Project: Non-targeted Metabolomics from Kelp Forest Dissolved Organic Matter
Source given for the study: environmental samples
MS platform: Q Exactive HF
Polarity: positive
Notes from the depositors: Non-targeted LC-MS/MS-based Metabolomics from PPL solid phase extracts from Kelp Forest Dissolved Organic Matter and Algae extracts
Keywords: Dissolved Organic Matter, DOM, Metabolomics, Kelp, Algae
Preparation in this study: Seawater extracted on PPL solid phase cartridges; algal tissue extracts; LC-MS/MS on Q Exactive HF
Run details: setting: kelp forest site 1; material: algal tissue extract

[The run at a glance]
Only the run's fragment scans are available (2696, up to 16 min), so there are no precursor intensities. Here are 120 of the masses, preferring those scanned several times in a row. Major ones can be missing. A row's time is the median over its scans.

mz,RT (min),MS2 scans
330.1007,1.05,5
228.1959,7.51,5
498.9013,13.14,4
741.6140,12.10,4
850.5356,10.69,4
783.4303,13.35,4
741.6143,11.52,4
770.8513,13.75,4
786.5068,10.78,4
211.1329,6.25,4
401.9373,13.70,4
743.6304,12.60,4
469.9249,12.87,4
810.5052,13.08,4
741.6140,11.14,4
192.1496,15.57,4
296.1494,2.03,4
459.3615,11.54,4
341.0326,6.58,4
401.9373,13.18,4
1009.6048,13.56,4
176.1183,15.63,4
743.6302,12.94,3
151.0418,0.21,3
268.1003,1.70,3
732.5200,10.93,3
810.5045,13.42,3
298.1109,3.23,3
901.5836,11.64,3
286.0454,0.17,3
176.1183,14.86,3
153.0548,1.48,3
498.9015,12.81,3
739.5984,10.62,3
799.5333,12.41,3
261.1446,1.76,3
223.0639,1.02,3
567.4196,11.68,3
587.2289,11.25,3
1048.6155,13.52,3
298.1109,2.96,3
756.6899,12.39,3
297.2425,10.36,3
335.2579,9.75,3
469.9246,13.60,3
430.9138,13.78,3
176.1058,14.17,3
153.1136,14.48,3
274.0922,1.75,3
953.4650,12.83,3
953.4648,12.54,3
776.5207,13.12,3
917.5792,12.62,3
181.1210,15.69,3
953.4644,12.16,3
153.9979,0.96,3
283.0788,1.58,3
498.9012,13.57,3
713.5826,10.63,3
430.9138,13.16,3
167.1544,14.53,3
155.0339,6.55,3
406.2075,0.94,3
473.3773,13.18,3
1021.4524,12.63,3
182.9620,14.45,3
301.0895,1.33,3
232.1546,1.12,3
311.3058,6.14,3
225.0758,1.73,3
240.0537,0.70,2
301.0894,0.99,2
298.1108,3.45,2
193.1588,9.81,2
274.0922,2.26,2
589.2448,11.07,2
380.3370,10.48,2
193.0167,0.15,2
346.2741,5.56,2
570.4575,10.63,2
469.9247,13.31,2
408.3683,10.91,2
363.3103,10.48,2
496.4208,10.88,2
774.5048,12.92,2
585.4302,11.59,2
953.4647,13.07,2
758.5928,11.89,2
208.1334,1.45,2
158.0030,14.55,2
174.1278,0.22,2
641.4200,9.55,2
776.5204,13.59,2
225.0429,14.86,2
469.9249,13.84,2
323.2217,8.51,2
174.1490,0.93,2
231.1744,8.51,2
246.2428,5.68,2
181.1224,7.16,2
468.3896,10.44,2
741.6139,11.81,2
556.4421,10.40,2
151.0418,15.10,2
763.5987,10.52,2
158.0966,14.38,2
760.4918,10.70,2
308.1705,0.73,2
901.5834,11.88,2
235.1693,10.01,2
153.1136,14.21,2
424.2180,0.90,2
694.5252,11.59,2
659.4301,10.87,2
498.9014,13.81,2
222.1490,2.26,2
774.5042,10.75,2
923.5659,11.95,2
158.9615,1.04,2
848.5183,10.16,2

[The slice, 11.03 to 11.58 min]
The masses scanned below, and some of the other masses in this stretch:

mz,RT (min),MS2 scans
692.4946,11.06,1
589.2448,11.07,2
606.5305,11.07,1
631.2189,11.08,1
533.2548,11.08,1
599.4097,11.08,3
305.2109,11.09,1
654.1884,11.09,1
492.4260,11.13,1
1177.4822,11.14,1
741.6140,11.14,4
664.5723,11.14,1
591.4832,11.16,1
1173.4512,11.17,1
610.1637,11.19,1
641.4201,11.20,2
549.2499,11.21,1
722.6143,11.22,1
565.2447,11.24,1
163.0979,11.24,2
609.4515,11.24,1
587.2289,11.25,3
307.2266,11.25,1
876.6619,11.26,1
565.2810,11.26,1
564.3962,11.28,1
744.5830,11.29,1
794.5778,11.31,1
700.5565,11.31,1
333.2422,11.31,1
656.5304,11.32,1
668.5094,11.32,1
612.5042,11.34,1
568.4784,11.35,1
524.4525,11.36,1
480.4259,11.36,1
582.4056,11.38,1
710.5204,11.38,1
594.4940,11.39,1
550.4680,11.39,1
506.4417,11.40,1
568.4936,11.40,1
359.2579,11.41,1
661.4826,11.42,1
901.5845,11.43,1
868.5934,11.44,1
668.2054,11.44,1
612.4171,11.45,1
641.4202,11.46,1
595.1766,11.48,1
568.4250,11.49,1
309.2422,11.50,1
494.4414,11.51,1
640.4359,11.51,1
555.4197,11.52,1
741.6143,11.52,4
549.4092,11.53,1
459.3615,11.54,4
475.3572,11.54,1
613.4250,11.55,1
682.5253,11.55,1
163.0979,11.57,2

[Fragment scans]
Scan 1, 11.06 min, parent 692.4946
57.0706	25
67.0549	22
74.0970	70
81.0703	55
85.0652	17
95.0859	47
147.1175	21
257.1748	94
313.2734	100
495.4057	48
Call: Ion formula probably C34H71NNaO11+. This ion alone may not settle the call.
Assigned peaks: m/z 257.1748 C14H25O4+ | m/z 147.1175 C11H15+ | m/z 95.0859 C7H11+ | m/z 85.0652 C5H9O+ | m/z 81.0703 C6H9+ | m/z 74.0970 C4H12N+ | m/z 67.0549 C5H7+ | m/z 57.0706 C4H9+

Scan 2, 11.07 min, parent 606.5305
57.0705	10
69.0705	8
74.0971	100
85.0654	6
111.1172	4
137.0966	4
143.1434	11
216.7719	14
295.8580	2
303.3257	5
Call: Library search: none. Formula candidates: C34H72NO7+ 0.88. Assuming C34H72NO7+: fragments: 143.1434 C9H19O+, 111.1172 C8H15+, 85.0654 C5H9O+, 69.0705 C5H9+, 57.0705 C4H9+.

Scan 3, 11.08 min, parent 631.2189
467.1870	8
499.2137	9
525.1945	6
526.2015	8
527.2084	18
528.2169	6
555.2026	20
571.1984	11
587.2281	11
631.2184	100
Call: C36H31N4O7+; most likely C36H30N4O7 as [M+H]+. No structure assigned. Likely class: Tetrapyrroles and derivatives.
Ranked candidates for C36H30N4O7 [M+H]+: C=CC1=C(C(=O)OC)c2cc3[nH]c(cc4nc(c5c6[nH]c(cc1n2)c(C)c6C(=O)C5C(=O)OC)C(C=CC(=O)O)=C4C)c(C)c3C=C, p=0.24 | C=CC1=C(C(=O)OC)c2cc3[nH]c(cc4nc(c5c6[nH]c(cc1n2)c(C)c6C(=O)C5C(=O)O)C(C=CC(=O)OC)=C4C)c(C)c3C=C (in silico), p=0.09 | C=CC1=C(C)C2=CC3=NC(=C4C5=NC(=C(C)C5=C(O)C4C(=O)OC)C=c4[nH]c(c(CC(=O)O)c4C=C)=CC1=N2)C(C=CC(=O)O)=C3C, p=0.04 | not listed, p=0.63
Assigned peaks: m/z 631.2184 precursor | m/z 571.1984 C34H27N4O5+ (C2H4O2 lost) | m/z 525.1945 C33H25N4O3+ (C3H6O4 lost)

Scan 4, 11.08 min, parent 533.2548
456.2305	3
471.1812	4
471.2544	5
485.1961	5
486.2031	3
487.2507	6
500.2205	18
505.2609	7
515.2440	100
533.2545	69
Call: C33H33N4O3+; most likely C33H32N4O3 as [M+H]+. No structure assigned.

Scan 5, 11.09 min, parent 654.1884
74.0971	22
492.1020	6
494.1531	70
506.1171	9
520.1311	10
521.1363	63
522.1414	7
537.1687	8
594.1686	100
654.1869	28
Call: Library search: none. Formula: undetermined. Neutral losses: C2H4O2 to 594.1686. Fragments with one fitting formula: 74.0971 C4H12N+.

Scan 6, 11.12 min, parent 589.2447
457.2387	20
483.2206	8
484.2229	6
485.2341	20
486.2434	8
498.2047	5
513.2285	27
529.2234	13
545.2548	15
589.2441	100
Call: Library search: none. Formula candidates: C29H42NaO9S+ 0.28.

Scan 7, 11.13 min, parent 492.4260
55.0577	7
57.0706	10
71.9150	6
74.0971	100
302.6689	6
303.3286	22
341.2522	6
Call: Ion formula probably C27H58NO6+. This ion alone may not settle the call.
Assigned peaks: m/z 74.0971 C4H12N+ | m/z 57.0706 C4H9+

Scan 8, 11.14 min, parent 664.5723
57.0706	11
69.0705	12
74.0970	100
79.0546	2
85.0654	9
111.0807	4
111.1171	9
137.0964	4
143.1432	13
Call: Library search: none. Formula candidates: C37H78NO8+ 0.82. Assuming C37H78NO8+: peaks explained: 143.1432 C9H19O+, 137.0964 C9H13O+, 111.1171 C8H15+, 85.0654 C5H9O+, 69.0705 C5H9+, 57.0706 C4H9+.

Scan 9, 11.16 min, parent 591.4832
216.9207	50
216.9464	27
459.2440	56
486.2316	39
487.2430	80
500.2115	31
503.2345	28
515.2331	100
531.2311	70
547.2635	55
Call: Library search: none. Formula: undetermined.

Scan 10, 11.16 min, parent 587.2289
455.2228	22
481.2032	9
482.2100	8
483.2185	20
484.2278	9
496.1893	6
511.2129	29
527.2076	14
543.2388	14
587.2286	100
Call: C35H31N4O5+; most likely C35H30N4O5 as [M+H]+. No structure assigned. Likely class: Tetrapyrroles and derivatives.
Assigned peaks: m/z 587.2286 precursor | m/z 511.2129 C33H27N4O2+ (C2H4O3 lost) | m/z 496.1893 C29H26N3O5+ (C6H5N lost) | m/z 484.2278 C34H30NO2+ (CHN3O3 lost) | m/z 482.2100 C29H28N3O4+ (C6H3NO lost)

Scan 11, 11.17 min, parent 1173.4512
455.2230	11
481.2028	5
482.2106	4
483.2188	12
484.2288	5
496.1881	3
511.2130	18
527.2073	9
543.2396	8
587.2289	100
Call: Comes out with scan 10, and together they fit one molecule, C35H30N4O5, as [M+H]+ there and [2M+H]+ here. So this ion is probably C70H61N8O10+.

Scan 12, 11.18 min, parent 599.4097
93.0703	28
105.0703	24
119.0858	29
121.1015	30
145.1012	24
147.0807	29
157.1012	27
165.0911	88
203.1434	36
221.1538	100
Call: Ion formula probably C40H55O4+.
Assigned peaks: m/z 221.1538 C14H21O2+ | m/z 203.1434 C14H19O+ | m/z 165.0911 C10H13O2+ | m/z 157.1012 C12H13+ | m/z 147.0807 C10H11O+ | m/z 145.1012 C11H13+ | m/z 121.1015 C9H13+ | m/z 119.0858 C9H11+ | m/z 105.0703 C8H9+ | m/z 93.0703 C7H9+

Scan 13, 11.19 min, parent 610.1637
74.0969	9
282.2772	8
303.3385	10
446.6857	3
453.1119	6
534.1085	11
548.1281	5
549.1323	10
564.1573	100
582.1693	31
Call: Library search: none. Formula: undetermined. Neutral losses: CO to 582.1693. Fragments with one fitting formula: 74.0969 C4H12N+.

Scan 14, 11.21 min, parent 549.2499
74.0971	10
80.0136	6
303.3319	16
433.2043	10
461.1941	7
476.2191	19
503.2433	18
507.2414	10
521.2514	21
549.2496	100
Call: Ion formula probably C33H33N4O4+. This scan alone may not settle the call.

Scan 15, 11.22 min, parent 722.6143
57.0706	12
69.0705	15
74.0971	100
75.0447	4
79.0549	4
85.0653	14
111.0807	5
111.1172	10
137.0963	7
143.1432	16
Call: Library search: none. Formula candidates: C40H84NO9+ 0.50. Fragments with one fitting formula: 143.1432 C9H19O+, 137.0963 C9H13O+, 111.1172 C8H15+, 111.0807 C7H11O+, 85.0653 C5H9O+, 74.0971 C4H12N+, 69.0705 C5H9+.

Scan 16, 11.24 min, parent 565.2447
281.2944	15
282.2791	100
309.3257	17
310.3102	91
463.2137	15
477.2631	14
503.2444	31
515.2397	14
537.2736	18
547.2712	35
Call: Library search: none. Formula: undetermined.

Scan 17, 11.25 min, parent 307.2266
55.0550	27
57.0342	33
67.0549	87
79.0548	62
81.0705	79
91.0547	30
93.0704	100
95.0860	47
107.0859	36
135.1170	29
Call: Ion formula C19H31O3+; adduct and structure open.
Assigned peaks: m/z 135.1170 C10H15+ (C9H16O3 lost) | m/z 107.0859 C8H11+ | m/z 95.0860 C7H11+ | m/z 93.0704 C7H9+ | m/z 91.0547 C7H7+ | m/z 81.0705 C6H9+ | m/z 79.0548 C6H7+ | m/z 67.0549 C5H7+ | m/z 57.0342 C3H5O+ | m/z 55.0550 C4H7+

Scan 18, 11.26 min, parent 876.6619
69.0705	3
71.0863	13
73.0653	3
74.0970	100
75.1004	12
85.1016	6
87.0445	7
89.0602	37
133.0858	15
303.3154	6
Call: Ion formula probably C44H94NO15+.
Assigned peaks: m/z 133.0858 C6H13O3+ | m/z 89.0602 C4H9O2+ | m/z 87.0445 C4H7O2+ | m/z 85.1016 C6H13+ | m/z 71.0863 C5H11+

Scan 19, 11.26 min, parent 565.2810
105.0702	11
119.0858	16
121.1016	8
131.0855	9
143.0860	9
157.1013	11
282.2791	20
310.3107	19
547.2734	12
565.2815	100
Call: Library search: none. Formula: undetermined. Neutral losses: H2O to 547.2734. Fragments with one fitting formula: 157.1013 C12H13+, 143.0860 C11H11+, 131.0855 C10H11+, 121.1016 C9H13+, 119.0858 C9H11+, 105.0702 C8H9+.

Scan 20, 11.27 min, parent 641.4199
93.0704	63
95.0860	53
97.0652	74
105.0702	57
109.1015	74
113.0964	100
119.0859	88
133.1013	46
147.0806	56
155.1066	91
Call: [M+H]+ of C42H56O5; a weak lead is Crassostreaxanthin A acetate, CC(=O)CC1CC(C)C(C)(CC(=O)C(C)=CC=CC(C)=CC=CC=C(C)C=CC=C(C)C#CC2=C(C)CC(OC(C)=O)CC2(C)C)O1 or something close to it. Likely class: Prenol lipids.
Ranked candidates: Crassostreaxanthin A acetate, CC(=O)CC1CC(C)C(C)(CC(=O)C(C)=CC=CC(C)=CC=CC=C(C)C=CC=C(C)C#CC2=C(C)CC(OC(C)=O)CC2(C)C)O1 as [M+H]+, p=0.41 | Fucoxanthin, CC(=O)OC1CC(C)(C)C(=C=CC(C)=CC=CC(C)=CC=CC=C(C)C=CC=C(C)C(=O)CC23OC2(C)CC(O)CC3(C)C)C(C)(O)C1 as [M+H-H2O]+, p=0.16 | not listed, p=0.43
Assigned peaks: m/z 155.1066 C9H15O2+ | m/z 147.0806 C10H11O+ | m/z 133.1013 C10H13+ | m/z 119.0859 C9H11+ | m/z 113.0964 C7H13O+ | m/z 109.1015 C8H13+ | m/z 105.0702 C8H9+ | m/z 97.0652 C6H9O+ | m/z 95.0860 C7H11+ | m/z 93.0704 C7H9+

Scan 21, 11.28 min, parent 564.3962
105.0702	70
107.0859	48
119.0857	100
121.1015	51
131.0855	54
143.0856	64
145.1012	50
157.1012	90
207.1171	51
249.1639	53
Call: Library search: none. Formula: undetermined. Fragments with one fitting formula: 157.1012 C12H13+, 145.1012 C11H13+, 143.0856 C11H11+, 131.0855 C10H11+, 121.1015 C9H13+, 119.0857 C9H11+, 107.0859 C8H11+, 105.0702 C8H9+.

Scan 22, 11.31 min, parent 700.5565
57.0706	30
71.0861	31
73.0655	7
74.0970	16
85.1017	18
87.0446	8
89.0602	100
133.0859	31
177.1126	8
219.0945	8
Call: [M+NH4]+ of C36H74O11; a weak lead is CCCCCCCCCCCCCCCCOCCOCCOCCOCCOCCOCCOCCOCCOCCOCCO or something close to it. Likely class: Organooxygen compounds.
Assigned peaks: m/z 177.1126 C8H17O4+ | m/z 133.0859 C6H13O3+ | m/z 89.0602 C4H9O2+ | m/z 87.0446 C4H7O2+ | m/z 85.1017 C6H13+ | m/z 73.0655 C4H9O+ | m/z 71.0861 C5H11+ | m/z 57.0706 C4H9+

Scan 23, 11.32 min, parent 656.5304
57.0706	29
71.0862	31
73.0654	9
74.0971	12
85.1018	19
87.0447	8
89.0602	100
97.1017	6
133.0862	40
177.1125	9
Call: Likely CCCCCCCCCCCCCCCCOCCOCCOCCOCCOCCOCCOCCOCCOCCO or a close isomer (C34H70O10, [M+NH4]+). Likely class: Organooxygen compounds.
Assigned peaks: m/z 97.1017 C7H13+ | m/z 87.0447 C4H7O2+ | m/z 85.1018 C6H13+ | m/z 73.0654 C4H9O+ | m/z 71.0862 C5H11+ | m/z 57.0706 C4H9+

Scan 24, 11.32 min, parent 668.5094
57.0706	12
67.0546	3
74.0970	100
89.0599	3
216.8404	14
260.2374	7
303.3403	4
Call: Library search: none. Formula candidates: C38H70NO8+ 0.73. The first would be C38H69NO8 as [M+H]+. Assuming C38H70NO8+: fragment formulas: 260.2374 C18H30N+, 74.0970 C4H12N+, 57.0706 C4H9+.

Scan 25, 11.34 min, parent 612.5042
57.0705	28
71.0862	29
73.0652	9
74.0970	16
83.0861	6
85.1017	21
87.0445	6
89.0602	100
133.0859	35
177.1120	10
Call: [M+NH4]+ of C32H66O9; a weak lead is CCCCCCCCCCCCOCCOCCOCCOCCOCCOCCOCCOCCOCCCC or something close to it. Likely class: Organooxygen compounds.
Assigned peaks: m/z 87.0445 C4H7O2+ | m/z 85.1017 C6H13+ | m/z 83.0861 C6H11+ | m/z 73.0652 C4H9O+ | m/z 71.0862 C5H11+ | m/z 57.0705 C4H9+

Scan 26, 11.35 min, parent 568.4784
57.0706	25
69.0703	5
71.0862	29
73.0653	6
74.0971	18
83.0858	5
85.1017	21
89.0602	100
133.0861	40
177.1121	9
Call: [M+NH4]+ of C30H62O8; a weak lead is CCCCCCCCCCCCCCCCOCCOCCOCCOCCOCCOCCOCCO or something close to it. Likely class: Organooxygen compounds.
Assigned peaks: m/z 85.1017 C6H13+ | m/z 83.0858 C6H11+ | m/z 73.0653 C4H9O+ | m/z 71.0862 C5H11+ | m/z 69.0703 C5H9+ | m/z 57.0706 C4H9+

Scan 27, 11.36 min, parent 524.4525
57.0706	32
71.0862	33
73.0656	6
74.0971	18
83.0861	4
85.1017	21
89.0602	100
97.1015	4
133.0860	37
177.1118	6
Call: [M+NH4]+ of C28H58O7; a weak lead is CCCCCCCCCCCCCCCCOCCOCCOCCOCCOCCOCCO or something close to it. Likely class: Organooxygen compounds.
Assigned peaks: m/z 85.1017 C6H13+ | m/z 73.0656 C4H9O+ | m/z 71.0862 C5H11+ | m/z 57.0706 C4H9+

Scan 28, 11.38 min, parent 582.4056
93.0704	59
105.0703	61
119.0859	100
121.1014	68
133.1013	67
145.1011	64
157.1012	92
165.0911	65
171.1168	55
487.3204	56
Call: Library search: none. Formula: undetermined. Fragments with one fitting formula: 157.1012 C12H13+, 133.1013 C10H13+, 121.1014 C9H13+, 119.0859 C9H11+, 105.0703 C8H9+, 93.0704 C7H9+.

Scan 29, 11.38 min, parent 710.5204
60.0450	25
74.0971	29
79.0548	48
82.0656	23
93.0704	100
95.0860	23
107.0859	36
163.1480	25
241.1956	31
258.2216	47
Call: A weak lead: HexCer 34:4;O3, C40H71NO9, [M+H]+.
Assigned peaks: m/z 258.2216 C18H28N+ | m/z 241.1956 C18H25+ | m/z 163.1480 C12H19+ | m/z 107.0859 C8H11+ | m/z 95.0860 C7H11+ | m/z 93.0704 C7H9+ | m/z 82.0656 C5H8N+ | m/z 79.0548 C6H7+ | m/z 74.0971 C4H12N+ | m/z 60.0450 C2H6NO+

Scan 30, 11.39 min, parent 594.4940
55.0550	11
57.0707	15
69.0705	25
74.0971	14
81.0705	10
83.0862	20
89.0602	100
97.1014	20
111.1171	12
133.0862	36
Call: [M+NH4]+ of C32H64O8; a weak lead is CCCCCCCCC=CCCCCCCCCOCCOCCOCCOCCOCCOCCOCCO or something close to it.
Assigned peaks: m/z 111.1171 C8H15+ | m/z 97.1014 C7H13+ | m/z 83.0862 C6H11+ | m/z 81.0705 C6H9+ | m/z 69.0705 C5H9+ | m/z 57.0707 C4H9+ | m/z 55.0550 C4H7+

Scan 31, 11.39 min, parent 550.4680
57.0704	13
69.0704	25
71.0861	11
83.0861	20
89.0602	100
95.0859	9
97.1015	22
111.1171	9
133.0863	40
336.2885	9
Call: [M+NH4]+ of C30H60O7; a weak lead is CCCCCCCCC=CCCCCCCCCOCCOCCOCCOCCOCCOCCO or something close to it. Likely class: Organooxygen compounds.
Assigned peaks: m/z 111.1171 C8H15+ | m/z 97.1015 C7H13+ | m/z 95.0859 C7H11+ | m/z 83.0861 C6H11+ | m/z 71.0861 C5H11+ | m/z 69.0704 C5H9+ | m/z 57.0704 C4H9+

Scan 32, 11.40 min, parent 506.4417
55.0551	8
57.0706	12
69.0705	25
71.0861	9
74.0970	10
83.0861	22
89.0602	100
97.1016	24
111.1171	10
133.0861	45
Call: [M+NH4]+ of C28H56O6; a weak lead is CCCCCCCCC=CCCCCCCCCOCCOCCOCCOCCOCCO or something close to it. Likely class: Organooxygen compounds.
Assigned peaks: m/z 111.1171 C8H15+ | m/z 97.1016 C7H13+ | m/z 83.0861 C6H11+ | m/z 71.0861 C5H11+ | m/z 69.0705 C5H9+ | m/z 57.0706 C4H9+ | m/z 55.0551 C4H7+

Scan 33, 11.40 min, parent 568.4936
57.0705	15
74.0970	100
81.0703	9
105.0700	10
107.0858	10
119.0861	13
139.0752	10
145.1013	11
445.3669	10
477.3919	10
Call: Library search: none. Formula candidates: C34H66NO5+ 0.77. Assuming C34H66NO5+: assigned ions: 145.1013 C11H13+, 139.0752 C8H11O2+, 119.0861 C9H11+, 107.0858 C8H11+, 105.0700 C8H9+, 81.0703 C6H9+, 57.0705 C4H9+.

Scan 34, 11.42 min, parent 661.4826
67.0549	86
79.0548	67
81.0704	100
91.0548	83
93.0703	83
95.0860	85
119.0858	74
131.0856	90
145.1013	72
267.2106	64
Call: Ion formula probably C43H65O5+.
Assigned peaks: m/z 267.2106 C20H27+ | m/z 145.1013 C11H13+ | m/z 131.0856 C10H11+ | m/z 119.0858 C9H11+ | m/z 95.0860 C7H11+ | m/z 93.0703 C7H9+ | m/z 91.0548 C7H7+ | m/z 81.0704 C6H9+ | m/z 79.0548 C6H7+ | m/z 67.0549 C5H7+

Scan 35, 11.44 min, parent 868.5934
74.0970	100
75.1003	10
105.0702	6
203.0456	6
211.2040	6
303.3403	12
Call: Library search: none. Formula: undetermined. Fragments with one fitting formula: 105.0702 C8H9+, 74.0970 C4H12N+.

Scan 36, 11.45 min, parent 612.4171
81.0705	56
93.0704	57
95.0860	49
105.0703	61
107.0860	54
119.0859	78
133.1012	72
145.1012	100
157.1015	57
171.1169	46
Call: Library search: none. Formula candidates: C37H59NO4P+ 0.12. Fragments with one fitting formula: 171.1169 C13H15+, 157.1015 C12H13+, 145.1012 C11H13+, 133.1012 C10H13+, 119.0859 C9H11+, 107.0860 C8H11+, 105.0703 C8H9+, 95.0860 C7H11+, 93.0704 C7H9+, 81.0705 C6H9+.

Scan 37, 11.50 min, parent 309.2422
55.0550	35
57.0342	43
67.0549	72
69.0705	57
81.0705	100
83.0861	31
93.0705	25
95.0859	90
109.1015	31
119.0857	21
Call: A weak lead: MG 16:2, C19H34O4, [M+H-H2O]+.
Assigned peaks: m/z 119.0857 C9H11+ (C10H22O3 lost) | m/z 109.1015 C8H13+ | m/z 95.0859 C7H11+ | m/z 93.0705 C7H9+ | m/z 83.0861 C6H11+ | m/z 81.0705 C6H9+ | m/z 69.0705 C5H9+ | m/z 67.0549 C5H7+ | m/z 57.0342 C3H5O+ | m/z 55.0550 C4H7+

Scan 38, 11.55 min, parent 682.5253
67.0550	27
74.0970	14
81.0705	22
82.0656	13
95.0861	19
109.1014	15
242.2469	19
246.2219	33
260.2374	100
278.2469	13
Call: Ion formula probably C39H72NO8+.
Assigned peaks: m/z 260.2374 C18H30N+ | m/z 246.2219 C17H28N+ | m/z 109.1014 C8H13+ | m/z 95.0861 C7H11+ | m/z 81.0705 C6H9+ | m/z 67.0550 C5H7+

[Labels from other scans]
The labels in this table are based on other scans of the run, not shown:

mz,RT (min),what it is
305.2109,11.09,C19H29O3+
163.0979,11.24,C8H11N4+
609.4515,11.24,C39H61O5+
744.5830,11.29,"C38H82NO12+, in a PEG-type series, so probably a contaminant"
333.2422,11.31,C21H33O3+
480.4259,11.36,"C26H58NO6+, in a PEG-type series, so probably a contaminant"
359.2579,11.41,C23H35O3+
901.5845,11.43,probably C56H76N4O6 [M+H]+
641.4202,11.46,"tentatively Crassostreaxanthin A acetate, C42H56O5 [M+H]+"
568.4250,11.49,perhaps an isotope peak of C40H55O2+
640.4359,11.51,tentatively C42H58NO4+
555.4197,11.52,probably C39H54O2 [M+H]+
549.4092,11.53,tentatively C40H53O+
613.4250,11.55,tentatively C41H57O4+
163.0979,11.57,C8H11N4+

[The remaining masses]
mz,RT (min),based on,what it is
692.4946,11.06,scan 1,tentatively C34H71NNaO11+
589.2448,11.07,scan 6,unlabelled
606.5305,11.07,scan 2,unlabelled
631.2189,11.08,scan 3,probably C36H30N4O7 [M+H]+
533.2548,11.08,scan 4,probably C33H32N4O3 [M+H]+
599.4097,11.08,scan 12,tentatively C40H55O4+
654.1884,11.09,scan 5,unlabelled
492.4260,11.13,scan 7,tentatively C27H58NO6+
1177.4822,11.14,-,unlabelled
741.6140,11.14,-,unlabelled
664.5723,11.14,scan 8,unlabelled
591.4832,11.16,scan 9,unlabelled
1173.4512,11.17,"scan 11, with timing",probably [2M+H]+ of the molecule that gives 587.2289 (C35H30N4O5)
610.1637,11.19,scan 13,unlabelled
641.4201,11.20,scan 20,"tentatively Crassostreaxanthin A acetate or an isomer, C42H56O5 [M+H]+"
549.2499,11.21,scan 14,tentatively C33H33N4O4+
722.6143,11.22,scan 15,unlabelled
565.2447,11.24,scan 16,unlabelled
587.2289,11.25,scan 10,probably C35H30N4O5 [M+H]+
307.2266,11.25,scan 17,C19H31O3+
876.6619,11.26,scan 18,tentatively C44H94NO15+
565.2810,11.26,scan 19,unlabelled
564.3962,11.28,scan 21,unlabelled
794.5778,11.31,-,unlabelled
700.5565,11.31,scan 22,"tentatively CCCCCCCCCCCCCCCCOCCOCCOCCOCCOCCOCCOCCOCCOCCOCCO or an isomer, C36H74O11 [M+NH4]+, usually a lab contaminant"
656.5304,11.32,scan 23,"likely CCCCCCCCCCCCCCCCOCCOCCOCCOCCOCCOCCOCCOCCOCCO or an isomer, C34H70O10 [M+NH4]+, usually a lab contaminant"
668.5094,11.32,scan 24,unlabelled
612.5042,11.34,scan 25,"tentatively CCCCCCCCCCCCOCCOCCOCCOCCOCCOCCOCCOCCOCCCC or an isomer, C32H66O9 [M+NH4]+, usually a lab contaminant"
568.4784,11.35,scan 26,"tentatively CCCCCCCCCCCCCCCCOCCOCCOCCOCCOCCOCCOCCO or an isomer, C30H62O8 [M+NH4]+, usually a lab contaminant"
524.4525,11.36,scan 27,"tentatively CCCCCCCCCCCCCCCCOCCOCCOCCOCCOCCOCCO or an isomer, C28H58O7 [M+NH4]+, usually a lab contaminant"
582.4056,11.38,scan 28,unlabelled
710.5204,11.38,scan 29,"tentatively HexCer 34:4;O3, C40H71NO9 [M+H]+"
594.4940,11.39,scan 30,"tentatively CCCCCCCCC=CCCCCCCCCOCCOCCOCCOCCOCCOCCOCCO or an isomer, C32H64O8 [M+NH4]+, usually a lab contaminant"
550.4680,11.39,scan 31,"tentatively CCCCCCCCC=CCCCCCCCCOCCOCCOCCOCCOCCOCCO or an isomer, C30H60O7 [M+NH4]+, usually a lab contaminant"
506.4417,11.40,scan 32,"tentatively CCCCCCCCC=CCCCCCCCCOCCOCCOCCOCCOCCO or an isomer, C28H56O6 [M+NH4]+, usually a lab contaminant"
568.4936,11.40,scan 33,unlabelled
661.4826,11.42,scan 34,tentatively C43H65O5+
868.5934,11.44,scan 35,unlabelled
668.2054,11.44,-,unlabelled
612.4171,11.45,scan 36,unlabelled
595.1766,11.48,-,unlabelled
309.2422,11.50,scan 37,"tentatively MG 16:2, C19H34O4 [M+H-H2O]+"
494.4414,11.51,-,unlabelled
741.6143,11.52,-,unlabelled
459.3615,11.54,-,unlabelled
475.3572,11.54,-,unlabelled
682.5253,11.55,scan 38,tentatively C39H72NO8+

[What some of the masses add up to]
- At 11.25 min, 2 masses probably come from one molecule, C35H30N4O5: 587.2289 [M+H]+ and 1173.4512 [2M+H]+.